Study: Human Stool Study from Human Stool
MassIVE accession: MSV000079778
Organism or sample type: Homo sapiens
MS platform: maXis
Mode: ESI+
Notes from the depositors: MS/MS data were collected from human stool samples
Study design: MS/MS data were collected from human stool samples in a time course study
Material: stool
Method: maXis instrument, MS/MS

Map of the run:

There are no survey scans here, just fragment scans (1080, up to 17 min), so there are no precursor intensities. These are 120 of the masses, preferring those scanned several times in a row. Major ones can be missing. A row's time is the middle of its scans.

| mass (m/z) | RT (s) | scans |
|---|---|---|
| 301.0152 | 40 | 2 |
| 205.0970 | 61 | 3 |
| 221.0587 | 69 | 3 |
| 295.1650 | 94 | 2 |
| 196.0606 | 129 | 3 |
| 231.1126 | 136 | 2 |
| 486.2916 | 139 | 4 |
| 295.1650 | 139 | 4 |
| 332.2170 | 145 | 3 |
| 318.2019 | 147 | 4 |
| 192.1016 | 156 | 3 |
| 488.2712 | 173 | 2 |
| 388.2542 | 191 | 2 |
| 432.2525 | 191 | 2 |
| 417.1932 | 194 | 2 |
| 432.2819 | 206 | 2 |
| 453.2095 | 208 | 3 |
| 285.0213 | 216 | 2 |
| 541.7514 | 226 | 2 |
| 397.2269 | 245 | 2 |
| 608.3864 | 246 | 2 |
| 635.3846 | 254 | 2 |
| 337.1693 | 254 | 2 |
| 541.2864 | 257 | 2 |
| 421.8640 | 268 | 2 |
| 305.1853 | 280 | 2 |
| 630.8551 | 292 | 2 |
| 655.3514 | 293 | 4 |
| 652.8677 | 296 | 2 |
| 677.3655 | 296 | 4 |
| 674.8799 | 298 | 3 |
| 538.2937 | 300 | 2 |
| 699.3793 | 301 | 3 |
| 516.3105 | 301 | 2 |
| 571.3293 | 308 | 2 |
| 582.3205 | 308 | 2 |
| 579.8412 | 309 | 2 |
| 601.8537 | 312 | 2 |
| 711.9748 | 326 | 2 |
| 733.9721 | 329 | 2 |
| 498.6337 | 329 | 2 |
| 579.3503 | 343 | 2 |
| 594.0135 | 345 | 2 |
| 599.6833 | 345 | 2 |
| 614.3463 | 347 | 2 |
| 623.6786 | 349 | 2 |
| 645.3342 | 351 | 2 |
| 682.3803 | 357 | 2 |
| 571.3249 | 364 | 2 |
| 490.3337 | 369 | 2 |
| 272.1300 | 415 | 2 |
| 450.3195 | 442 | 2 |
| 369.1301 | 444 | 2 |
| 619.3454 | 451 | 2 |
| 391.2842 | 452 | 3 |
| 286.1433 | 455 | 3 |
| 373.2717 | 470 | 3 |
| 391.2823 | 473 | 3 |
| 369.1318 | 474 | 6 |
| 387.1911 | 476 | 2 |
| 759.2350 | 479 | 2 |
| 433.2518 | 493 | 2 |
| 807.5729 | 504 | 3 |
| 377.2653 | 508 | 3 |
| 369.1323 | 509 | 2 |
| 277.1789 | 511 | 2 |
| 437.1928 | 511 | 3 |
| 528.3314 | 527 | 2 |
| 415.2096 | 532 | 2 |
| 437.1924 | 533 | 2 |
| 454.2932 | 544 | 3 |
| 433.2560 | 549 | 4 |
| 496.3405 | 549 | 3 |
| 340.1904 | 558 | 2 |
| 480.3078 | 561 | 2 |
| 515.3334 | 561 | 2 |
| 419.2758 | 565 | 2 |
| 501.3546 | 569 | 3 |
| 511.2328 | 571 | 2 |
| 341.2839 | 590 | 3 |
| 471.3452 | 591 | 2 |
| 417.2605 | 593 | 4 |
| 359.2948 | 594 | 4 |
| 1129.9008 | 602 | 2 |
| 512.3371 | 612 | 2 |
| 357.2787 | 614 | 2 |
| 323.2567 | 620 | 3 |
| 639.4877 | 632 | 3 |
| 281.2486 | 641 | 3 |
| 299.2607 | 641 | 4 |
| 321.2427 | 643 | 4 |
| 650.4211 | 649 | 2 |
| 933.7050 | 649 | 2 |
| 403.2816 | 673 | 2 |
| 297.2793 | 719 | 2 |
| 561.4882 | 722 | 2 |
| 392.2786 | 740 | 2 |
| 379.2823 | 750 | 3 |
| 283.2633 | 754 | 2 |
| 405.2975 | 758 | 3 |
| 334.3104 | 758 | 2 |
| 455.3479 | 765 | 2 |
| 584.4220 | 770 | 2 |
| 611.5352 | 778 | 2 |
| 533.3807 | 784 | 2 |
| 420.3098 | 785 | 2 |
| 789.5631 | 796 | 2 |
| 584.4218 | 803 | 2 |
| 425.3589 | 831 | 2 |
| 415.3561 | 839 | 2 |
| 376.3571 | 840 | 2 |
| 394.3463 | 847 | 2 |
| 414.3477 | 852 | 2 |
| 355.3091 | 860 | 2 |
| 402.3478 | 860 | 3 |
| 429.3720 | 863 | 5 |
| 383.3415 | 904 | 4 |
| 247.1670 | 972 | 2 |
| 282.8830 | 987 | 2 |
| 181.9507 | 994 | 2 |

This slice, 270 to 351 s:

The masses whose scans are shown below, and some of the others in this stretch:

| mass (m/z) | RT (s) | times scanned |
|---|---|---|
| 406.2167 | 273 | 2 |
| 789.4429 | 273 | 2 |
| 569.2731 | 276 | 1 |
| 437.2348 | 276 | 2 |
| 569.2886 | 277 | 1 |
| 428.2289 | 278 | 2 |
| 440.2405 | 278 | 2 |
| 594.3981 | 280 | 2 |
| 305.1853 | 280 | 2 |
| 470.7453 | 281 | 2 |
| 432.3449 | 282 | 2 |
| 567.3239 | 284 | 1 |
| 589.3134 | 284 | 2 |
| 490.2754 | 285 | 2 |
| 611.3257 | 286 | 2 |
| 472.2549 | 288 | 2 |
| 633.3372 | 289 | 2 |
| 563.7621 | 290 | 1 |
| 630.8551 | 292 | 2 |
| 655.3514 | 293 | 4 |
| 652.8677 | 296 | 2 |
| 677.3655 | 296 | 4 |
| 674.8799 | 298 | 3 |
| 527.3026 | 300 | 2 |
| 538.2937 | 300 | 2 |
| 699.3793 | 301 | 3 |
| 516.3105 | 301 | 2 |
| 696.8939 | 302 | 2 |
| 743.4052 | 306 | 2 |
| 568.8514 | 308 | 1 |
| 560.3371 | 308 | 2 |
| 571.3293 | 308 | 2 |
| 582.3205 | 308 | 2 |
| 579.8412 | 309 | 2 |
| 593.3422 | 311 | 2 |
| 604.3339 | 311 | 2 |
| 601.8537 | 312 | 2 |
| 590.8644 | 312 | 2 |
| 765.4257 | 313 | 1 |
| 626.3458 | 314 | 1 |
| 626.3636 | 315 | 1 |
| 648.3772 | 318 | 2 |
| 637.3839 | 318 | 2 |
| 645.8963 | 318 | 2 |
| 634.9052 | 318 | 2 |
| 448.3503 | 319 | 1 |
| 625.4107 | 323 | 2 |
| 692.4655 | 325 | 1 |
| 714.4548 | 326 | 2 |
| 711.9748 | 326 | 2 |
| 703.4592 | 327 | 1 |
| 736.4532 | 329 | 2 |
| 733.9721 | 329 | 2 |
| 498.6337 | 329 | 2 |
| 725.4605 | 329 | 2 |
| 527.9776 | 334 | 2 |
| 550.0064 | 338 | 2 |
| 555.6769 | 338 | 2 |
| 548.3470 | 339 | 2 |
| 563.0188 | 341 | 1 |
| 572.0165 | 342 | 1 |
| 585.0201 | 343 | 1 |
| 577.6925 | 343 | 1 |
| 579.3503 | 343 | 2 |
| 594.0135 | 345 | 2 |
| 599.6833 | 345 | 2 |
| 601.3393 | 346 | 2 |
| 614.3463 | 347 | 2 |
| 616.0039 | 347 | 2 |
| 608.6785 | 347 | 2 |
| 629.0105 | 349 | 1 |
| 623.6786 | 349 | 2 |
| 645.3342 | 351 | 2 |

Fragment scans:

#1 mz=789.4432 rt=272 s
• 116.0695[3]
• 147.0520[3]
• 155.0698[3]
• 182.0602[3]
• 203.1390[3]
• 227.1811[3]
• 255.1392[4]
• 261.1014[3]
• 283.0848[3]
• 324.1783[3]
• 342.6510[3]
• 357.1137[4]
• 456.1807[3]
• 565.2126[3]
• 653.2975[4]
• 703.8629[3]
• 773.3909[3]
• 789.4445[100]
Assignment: Ion formula probably C34H70NaO18+. This ion alone may not settle the call.

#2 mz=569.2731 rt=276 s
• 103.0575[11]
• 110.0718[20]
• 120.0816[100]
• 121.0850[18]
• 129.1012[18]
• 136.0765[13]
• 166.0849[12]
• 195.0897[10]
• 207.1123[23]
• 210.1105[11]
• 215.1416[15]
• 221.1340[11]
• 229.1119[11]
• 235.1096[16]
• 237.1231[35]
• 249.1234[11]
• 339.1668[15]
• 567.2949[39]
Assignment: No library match. No formula scored well. Small ions: 120.0816 C8H10N+. Possible markers: 120.0816 (phenylalanine immonium).

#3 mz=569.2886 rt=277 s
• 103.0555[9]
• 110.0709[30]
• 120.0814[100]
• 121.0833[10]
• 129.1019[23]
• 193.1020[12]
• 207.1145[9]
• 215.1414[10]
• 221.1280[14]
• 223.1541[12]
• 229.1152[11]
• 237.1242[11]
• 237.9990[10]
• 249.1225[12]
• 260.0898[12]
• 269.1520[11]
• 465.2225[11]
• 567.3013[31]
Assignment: Ion formula probably C25H41N6O9+. The call may need more than this one scan. Estimated probability 0.70.
Peak assignments:
103.0555: C8H7+
110.0709: C5H8N3+
120.0814: C8H10N+
129.1019: C6H13N2O+
193.1020: C15H13+
207.1145: C11H15N2O2+
221.1280: C12H17N2O2+
229.1152: C5H17N4O6+
237.1242: C12H17N2O3+
249.1225: C13H17N2O3+

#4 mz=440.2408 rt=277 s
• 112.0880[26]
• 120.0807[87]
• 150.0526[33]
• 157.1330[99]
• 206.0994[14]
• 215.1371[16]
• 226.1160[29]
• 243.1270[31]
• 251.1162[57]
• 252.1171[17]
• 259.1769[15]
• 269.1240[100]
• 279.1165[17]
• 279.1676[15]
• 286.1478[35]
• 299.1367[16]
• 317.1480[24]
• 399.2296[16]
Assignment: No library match. No formula scored well. Small ions: 120.0807 C8H10N+. Possible markers: 120.0807 (phenylalanine immonium).

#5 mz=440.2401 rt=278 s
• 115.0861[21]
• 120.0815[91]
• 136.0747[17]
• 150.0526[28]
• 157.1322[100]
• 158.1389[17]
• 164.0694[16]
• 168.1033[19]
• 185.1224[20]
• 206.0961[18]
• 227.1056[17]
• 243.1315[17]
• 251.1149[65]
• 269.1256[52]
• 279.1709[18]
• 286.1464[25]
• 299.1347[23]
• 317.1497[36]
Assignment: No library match. No formula scored well. Small ions: 158.1389 C6H16N5+, 120.0815 C8H10N+, 115.0861 C5H11N2O+. Possible markers: 120.0815 (phenylalanine immonium).

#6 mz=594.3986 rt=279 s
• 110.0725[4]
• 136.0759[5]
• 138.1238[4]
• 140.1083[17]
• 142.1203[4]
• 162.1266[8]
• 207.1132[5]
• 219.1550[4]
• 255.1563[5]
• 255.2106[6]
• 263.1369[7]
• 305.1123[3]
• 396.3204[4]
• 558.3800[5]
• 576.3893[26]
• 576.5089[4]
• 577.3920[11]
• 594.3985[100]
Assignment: Ion formula probably C33H56NO8+. Estimated probability 0.77.
Peak assignments:
136.0759: C8H10NO+
140.1083: C8H14NO+
162.1266: C11H16N+
255.2106: C19H27+
558.3800: C33H52NO6+ loss of 2 H2O
576.3893: C33H54NO7+ loss of H2O
594.3985: C33H56NO8+ (precursor)

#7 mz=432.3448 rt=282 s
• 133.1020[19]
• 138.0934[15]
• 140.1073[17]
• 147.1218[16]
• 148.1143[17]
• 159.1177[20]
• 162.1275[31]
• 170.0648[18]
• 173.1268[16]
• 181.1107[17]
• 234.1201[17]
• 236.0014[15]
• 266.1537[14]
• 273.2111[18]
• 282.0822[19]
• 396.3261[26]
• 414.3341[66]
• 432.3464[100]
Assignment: Ion formula probably C27H46NO3+.

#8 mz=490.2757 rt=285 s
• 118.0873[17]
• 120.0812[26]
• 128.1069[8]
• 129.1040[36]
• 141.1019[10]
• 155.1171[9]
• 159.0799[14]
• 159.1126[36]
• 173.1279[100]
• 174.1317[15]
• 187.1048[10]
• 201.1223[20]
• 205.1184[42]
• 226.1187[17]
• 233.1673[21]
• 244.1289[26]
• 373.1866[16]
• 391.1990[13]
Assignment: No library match. No formula scored well. Small ions: 120.0812 C8H10N+, 118.0873 C5H12NO2+. Possible markers: 120.0812 (phenylalanine immonium).

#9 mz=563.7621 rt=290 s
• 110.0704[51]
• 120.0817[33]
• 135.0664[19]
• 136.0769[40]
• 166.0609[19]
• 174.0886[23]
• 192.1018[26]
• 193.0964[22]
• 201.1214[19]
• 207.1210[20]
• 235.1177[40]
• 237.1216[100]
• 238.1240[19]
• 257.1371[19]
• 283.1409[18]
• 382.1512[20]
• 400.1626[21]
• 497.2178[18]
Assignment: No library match. No formula scored well. Small ions: 120.0817 C8H10N+. Possible markers: 120.0817 (phenylalanine immonium).

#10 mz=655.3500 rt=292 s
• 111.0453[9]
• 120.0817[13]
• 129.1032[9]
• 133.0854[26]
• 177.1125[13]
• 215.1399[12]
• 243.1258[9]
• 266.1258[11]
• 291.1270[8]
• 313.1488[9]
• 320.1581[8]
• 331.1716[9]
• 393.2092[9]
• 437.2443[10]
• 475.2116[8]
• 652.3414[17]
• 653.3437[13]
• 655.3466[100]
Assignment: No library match. No formula scored well. Small ions: 120.0817 C8H10N+, 111.0453 C6H7O2+. Possible markers: 120.0817 (phenylalanine immonium).

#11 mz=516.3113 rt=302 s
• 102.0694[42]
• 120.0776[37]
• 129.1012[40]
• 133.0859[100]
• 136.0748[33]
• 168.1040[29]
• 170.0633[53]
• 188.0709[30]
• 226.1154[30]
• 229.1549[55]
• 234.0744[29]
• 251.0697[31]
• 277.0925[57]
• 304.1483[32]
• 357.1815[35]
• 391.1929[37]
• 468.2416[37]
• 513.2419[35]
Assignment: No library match. No formula scored well.

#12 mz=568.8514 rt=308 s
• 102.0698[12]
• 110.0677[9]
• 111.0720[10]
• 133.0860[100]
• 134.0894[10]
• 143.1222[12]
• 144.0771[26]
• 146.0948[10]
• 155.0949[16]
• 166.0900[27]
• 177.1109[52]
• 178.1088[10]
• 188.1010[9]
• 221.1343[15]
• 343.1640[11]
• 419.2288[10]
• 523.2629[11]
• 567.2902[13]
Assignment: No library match. No formula scored well.

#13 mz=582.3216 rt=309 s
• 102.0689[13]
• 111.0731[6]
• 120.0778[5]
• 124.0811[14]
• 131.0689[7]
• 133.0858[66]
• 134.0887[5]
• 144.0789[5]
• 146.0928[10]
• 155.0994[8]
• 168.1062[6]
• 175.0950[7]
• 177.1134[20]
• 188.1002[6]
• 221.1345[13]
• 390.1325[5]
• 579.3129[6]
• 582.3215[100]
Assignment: Ion formula probably C24H53ClNO12+. Estimated probability 0.58.
Candidates for C24H49ClO12 [M+NH4]+, with the chance of each:
OCCOCCOCCOCCOCCOCCOCCOCCOCCOCCOCCOCCCl 0.50
none of these 0.50
Peak assignments:
131.0689: C6H11O3+
133.0858: C6H13O3+
175.0950: C8H15O4+
177.1134: C8H17O4+
221.1345: C17H17+
582.3215: C24H53ClNO12+ (precursor)

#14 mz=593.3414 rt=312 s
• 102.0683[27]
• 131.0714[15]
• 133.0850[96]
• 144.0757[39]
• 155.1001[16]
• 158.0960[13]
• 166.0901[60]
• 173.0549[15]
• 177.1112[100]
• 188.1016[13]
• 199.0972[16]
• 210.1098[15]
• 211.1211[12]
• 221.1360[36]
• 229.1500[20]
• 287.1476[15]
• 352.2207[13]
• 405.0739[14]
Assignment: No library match. No formula scored well. Small ions: 173.0549 C6H9N2O4+, 144.0757 C5H10N3O2+.

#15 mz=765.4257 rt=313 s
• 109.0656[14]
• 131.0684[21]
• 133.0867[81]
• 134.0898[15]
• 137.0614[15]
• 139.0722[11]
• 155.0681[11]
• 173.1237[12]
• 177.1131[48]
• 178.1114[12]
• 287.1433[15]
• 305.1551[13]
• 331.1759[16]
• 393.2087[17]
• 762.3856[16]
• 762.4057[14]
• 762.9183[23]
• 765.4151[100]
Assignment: Ion formula probably C37H65O16+. A better scan would help confirm this. Estimated probability 0.76.
Candidates for C37H64O16 [M+H]+, with the chance of each:
O=C(O)CCCCC(=O)OCCOCCOCCOCCOCCOCCOCCOCCOCCOCCOCCOCCOCc1ccccc1 0.11
none of these 0.89
Peak assignments:
109.0656: C7H9O+
133.0867: C6H13O3+
177.1131: C8H17O4+
287.1433: C21H19O+
305.1551: C21H21O2+
331.1759: C16H27O7+

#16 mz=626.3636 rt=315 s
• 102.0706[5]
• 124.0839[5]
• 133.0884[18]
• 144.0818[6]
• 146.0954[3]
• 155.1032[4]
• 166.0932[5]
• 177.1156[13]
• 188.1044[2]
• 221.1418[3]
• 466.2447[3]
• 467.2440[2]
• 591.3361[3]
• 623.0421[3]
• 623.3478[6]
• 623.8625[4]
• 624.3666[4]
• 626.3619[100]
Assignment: Ion formula probably C34H49N4O7+. What was isolated is the M+1 isotope of that ion. Estimated probability 0.61.

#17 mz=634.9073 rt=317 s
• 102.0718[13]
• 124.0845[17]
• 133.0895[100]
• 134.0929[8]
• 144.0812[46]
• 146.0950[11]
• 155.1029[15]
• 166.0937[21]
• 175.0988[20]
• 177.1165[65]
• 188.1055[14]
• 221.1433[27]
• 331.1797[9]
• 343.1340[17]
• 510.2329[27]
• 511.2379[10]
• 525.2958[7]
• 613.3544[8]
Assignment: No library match. No formula scored well. Small ions: 144.0812 C10H10N+.

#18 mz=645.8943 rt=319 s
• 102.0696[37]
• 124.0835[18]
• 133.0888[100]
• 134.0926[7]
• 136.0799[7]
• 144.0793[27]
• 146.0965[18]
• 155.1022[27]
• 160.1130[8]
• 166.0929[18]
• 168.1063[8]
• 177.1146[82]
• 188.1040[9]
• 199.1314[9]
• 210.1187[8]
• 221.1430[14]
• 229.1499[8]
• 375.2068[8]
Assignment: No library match. No formula scored well. Small ions: 160.1130 C11H14N+, 146.0965 C10H12N+.

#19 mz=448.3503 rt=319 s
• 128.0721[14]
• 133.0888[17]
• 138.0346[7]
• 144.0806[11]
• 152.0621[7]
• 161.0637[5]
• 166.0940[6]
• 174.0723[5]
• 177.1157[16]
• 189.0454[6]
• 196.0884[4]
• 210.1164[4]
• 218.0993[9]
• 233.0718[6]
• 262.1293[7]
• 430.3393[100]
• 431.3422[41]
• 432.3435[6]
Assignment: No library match. No formula scored well. Losses from the precursor: H2O to 430.3393. Small ions: 128.0721 C6H10NO2+.

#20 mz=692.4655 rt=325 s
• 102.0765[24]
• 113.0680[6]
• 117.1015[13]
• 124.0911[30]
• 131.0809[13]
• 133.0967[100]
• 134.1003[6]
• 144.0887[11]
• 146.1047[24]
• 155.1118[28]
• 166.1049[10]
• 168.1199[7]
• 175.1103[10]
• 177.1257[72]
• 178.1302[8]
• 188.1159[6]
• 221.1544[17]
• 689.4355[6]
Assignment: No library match. No formula scored well. Small ions: 131.0809 C5H11N2O2+, 117.1015 C5H13N2O+.

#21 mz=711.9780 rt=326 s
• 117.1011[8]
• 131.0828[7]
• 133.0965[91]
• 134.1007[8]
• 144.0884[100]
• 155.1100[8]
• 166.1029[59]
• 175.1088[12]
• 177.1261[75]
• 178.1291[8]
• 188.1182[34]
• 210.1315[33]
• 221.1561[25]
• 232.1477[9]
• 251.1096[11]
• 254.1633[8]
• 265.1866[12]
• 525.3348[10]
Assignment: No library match. No formula scored well. Small ions: 133.0965 C5H13N2O2+, 117.1011 C5H13N2O+.

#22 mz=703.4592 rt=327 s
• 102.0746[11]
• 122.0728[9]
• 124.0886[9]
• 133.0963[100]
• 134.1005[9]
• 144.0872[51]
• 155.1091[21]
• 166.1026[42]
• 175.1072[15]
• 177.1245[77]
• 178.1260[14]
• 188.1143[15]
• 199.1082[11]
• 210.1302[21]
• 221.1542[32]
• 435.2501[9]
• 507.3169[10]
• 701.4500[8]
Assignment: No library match. No formula scored well. Small ions: 133.0963 C5H13N2O2+.

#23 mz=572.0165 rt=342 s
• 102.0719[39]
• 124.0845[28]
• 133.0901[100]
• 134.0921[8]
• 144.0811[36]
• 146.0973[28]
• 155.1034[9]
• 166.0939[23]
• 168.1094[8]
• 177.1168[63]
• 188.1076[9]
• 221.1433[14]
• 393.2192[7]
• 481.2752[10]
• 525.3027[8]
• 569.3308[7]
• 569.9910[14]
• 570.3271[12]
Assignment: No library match. No formula scored well. Small ions: 146.0973 C10H12N+, 144.0811 C10H10N+.

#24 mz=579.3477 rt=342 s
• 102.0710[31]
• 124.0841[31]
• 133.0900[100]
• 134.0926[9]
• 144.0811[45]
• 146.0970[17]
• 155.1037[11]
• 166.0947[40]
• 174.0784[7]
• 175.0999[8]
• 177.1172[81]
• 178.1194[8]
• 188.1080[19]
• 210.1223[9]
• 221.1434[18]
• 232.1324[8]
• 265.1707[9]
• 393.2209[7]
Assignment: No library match. No formula scored well. Small ions: 146.0970 C10H12N+, 144.0811 C10H10N+.

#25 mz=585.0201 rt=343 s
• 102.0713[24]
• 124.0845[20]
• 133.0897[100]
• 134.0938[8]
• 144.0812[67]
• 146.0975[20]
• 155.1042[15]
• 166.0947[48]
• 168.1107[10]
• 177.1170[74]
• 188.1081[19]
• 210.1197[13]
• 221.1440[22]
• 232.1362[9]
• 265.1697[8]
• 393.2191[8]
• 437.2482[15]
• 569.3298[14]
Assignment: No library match. No formula scored well. Small ions: 146.0975 C10H12N+, 144.0812 C10H10N+.

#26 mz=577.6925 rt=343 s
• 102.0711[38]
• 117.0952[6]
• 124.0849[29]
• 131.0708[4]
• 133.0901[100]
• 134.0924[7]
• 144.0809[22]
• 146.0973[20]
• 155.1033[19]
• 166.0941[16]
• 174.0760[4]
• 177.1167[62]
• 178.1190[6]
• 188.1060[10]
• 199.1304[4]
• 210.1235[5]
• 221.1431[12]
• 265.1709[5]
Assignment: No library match. No formula scored well. Small ions: 146.0973 C10H12N+, 144.0809 C10H10N+.

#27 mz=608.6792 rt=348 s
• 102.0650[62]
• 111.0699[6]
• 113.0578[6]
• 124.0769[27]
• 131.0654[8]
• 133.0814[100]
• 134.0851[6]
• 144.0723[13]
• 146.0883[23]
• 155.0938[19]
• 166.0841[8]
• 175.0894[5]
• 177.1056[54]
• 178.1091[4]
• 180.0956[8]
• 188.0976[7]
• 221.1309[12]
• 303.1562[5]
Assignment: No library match. No formula scored well. Small ions: 124.0769 C7H10NO+, 102.0650 C3H8N3O+.

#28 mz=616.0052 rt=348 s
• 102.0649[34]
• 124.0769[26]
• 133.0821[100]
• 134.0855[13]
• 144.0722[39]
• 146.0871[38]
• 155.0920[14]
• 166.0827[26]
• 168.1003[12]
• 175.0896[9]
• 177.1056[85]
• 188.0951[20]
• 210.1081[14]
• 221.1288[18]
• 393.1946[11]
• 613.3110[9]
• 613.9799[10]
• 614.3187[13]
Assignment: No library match. No formula scored well. Small ions: 124.0769 C7H10NO+, 102.0649 C3H8N3O+.

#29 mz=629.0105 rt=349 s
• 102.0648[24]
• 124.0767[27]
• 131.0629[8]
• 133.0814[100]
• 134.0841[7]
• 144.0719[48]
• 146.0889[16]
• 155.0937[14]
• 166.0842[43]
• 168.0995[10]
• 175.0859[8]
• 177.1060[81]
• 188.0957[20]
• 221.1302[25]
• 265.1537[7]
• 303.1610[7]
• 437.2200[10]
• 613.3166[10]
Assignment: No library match. No formula scored well. Small ions: 124.0767 C7H10NO+, 102.0648 C3H8N3O+.

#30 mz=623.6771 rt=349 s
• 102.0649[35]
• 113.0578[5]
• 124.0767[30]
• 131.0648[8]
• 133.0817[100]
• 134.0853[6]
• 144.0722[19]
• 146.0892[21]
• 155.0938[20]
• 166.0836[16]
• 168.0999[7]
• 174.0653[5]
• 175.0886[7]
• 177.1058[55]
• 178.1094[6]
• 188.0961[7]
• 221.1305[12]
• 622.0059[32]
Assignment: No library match. No formula scored well. Small ions: 124.0767 C7H10NO+, 102.0649 C3H8N3O+.

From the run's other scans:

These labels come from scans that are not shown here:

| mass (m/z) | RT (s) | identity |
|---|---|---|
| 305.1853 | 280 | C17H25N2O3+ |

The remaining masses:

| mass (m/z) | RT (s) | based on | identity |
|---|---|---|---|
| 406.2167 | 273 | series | probably a PEG-type polymer or detergent, in a series 44.026 Da apart in neutral mass |
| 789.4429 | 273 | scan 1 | tentatively C34H70NaO18+ |
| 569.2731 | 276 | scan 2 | unlabelled |
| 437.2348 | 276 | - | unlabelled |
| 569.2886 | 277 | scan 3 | tentatively C25H41N6O9+ |
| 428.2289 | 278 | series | probably a PEG-type polymer or detergent, in a series 44.026 Da apart in neutral mass |
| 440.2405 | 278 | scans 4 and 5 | unlabelled |
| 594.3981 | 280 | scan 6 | tentatively C33H56NO8+ |
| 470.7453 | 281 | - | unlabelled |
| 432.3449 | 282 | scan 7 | tentatively C27H46NO3+ |
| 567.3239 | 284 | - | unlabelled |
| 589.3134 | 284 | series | probably a PEG-type polymer or detergent, in a series 44.026 Da apart in neutral mass |
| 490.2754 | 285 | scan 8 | unlabelled |
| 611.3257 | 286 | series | probably a PEG-type polymer or detergent, in a series 44.026 Da apart in neutral mass |
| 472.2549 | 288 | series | probably a PEG-type polymer or detergent, in a series 44.026 Da apart in neutral mass |
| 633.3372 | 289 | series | probably a PEG-type polymer or detergent, in a series 44.026 Da apart in neutral mass |
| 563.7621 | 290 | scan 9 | unlabelled |
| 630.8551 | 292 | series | probably a PEG-type polymer or detergent, in a series 44.026 Da apart in neutral mass |
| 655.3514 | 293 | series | probably a PEG-type polymer or detergent, in a series 44.026 Da apart in neutral mass |
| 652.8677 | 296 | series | probably a PEG-type polymer or detergent, in a series 44.026 Da apart in neutral mass |
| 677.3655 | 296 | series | probably a PEG-type polymer or detergent, in a series 44.026 Da apart in neutral mass |
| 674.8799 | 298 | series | probably a PEG-type polymer or detergent, in a series 44.026 Da apart in neutral mass |
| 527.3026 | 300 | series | probably a PEG-type polymer or detergent, in a series 44.026 Da apart in neutral mass |
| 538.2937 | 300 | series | probably a PEG-type polymer or detergent, in a series 44.026 Da apart in neutral mass |
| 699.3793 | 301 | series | probably a PEG-type polymer or detergent, in a series 44.026 Da apart in neutral mass |
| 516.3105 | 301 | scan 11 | unlabelled |
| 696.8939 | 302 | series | probably a PEG-type polymer or detergent, in a series 44.026 Da apart in neutral mass |
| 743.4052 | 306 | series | probably a PEG-type polymer or detergent, in a series 44.026 Da apart in neutral mass |
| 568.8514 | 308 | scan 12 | unlabelled |
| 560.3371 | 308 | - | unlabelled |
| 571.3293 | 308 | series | probably a PEG-type polymer or detergent, in a series 44.026 Da apart in neutral mass |
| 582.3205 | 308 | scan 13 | tentatively C24H53ClNO12+, in a PEG-type series, so probably a contaminant |
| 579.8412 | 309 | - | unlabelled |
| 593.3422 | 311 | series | probably a PEG-type polymer or detergent, in a series 44.026 Da apart in neutral mass |
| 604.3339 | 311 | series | probably a PEG-type polymer or detergent, in a series 44.026 Da apart in neutral mass |
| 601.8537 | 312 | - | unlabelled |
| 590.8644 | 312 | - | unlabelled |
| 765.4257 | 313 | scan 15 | tentatively C37H65O16+ |
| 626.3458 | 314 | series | probably a PEG-type polymer or detergent, in a series 44.026 Da apart in neutral mass |
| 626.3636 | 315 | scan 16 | perhaps an isotope peak of C34H49N4O7+ |
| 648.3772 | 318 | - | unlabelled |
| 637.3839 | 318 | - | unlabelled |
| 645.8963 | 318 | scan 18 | unlabelled |
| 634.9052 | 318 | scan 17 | unlabelled |
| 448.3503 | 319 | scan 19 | unlabelled |
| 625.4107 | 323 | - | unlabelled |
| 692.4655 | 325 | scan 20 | unlabelled |
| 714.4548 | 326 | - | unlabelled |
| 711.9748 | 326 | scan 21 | unlabelled |
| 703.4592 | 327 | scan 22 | unlabelled |
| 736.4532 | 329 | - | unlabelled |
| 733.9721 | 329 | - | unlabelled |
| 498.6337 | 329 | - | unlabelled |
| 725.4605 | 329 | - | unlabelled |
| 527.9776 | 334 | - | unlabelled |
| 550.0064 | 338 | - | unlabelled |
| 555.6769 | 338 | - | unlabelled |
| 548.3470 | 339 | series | probably a PEG-type polymer or detergent, in a series 44.026 Da apart in neutral mass |
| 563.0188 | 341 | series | probably a PEG-type polymer or detergent, in a series 44.026 Da apart in neutral mass |
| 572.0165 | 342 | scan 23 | unlabelled |
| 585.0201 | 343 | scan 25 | unlabelled |
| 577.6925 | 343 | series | probably a PEG-type polymer or detergent, in a series 44.026 Da apart in neutral mass |
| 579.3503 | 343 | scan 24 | unlabelled |
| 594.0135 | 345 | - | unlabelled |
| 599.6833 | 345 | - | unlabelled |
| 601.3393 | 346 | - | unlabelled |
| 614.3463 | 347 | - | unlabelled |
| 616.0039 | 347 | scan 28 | unlabelled |
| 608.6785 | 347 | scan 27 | unlabelled |
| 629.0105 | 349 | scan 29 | unlabelled |
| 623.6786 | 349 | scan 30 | unlabelled |
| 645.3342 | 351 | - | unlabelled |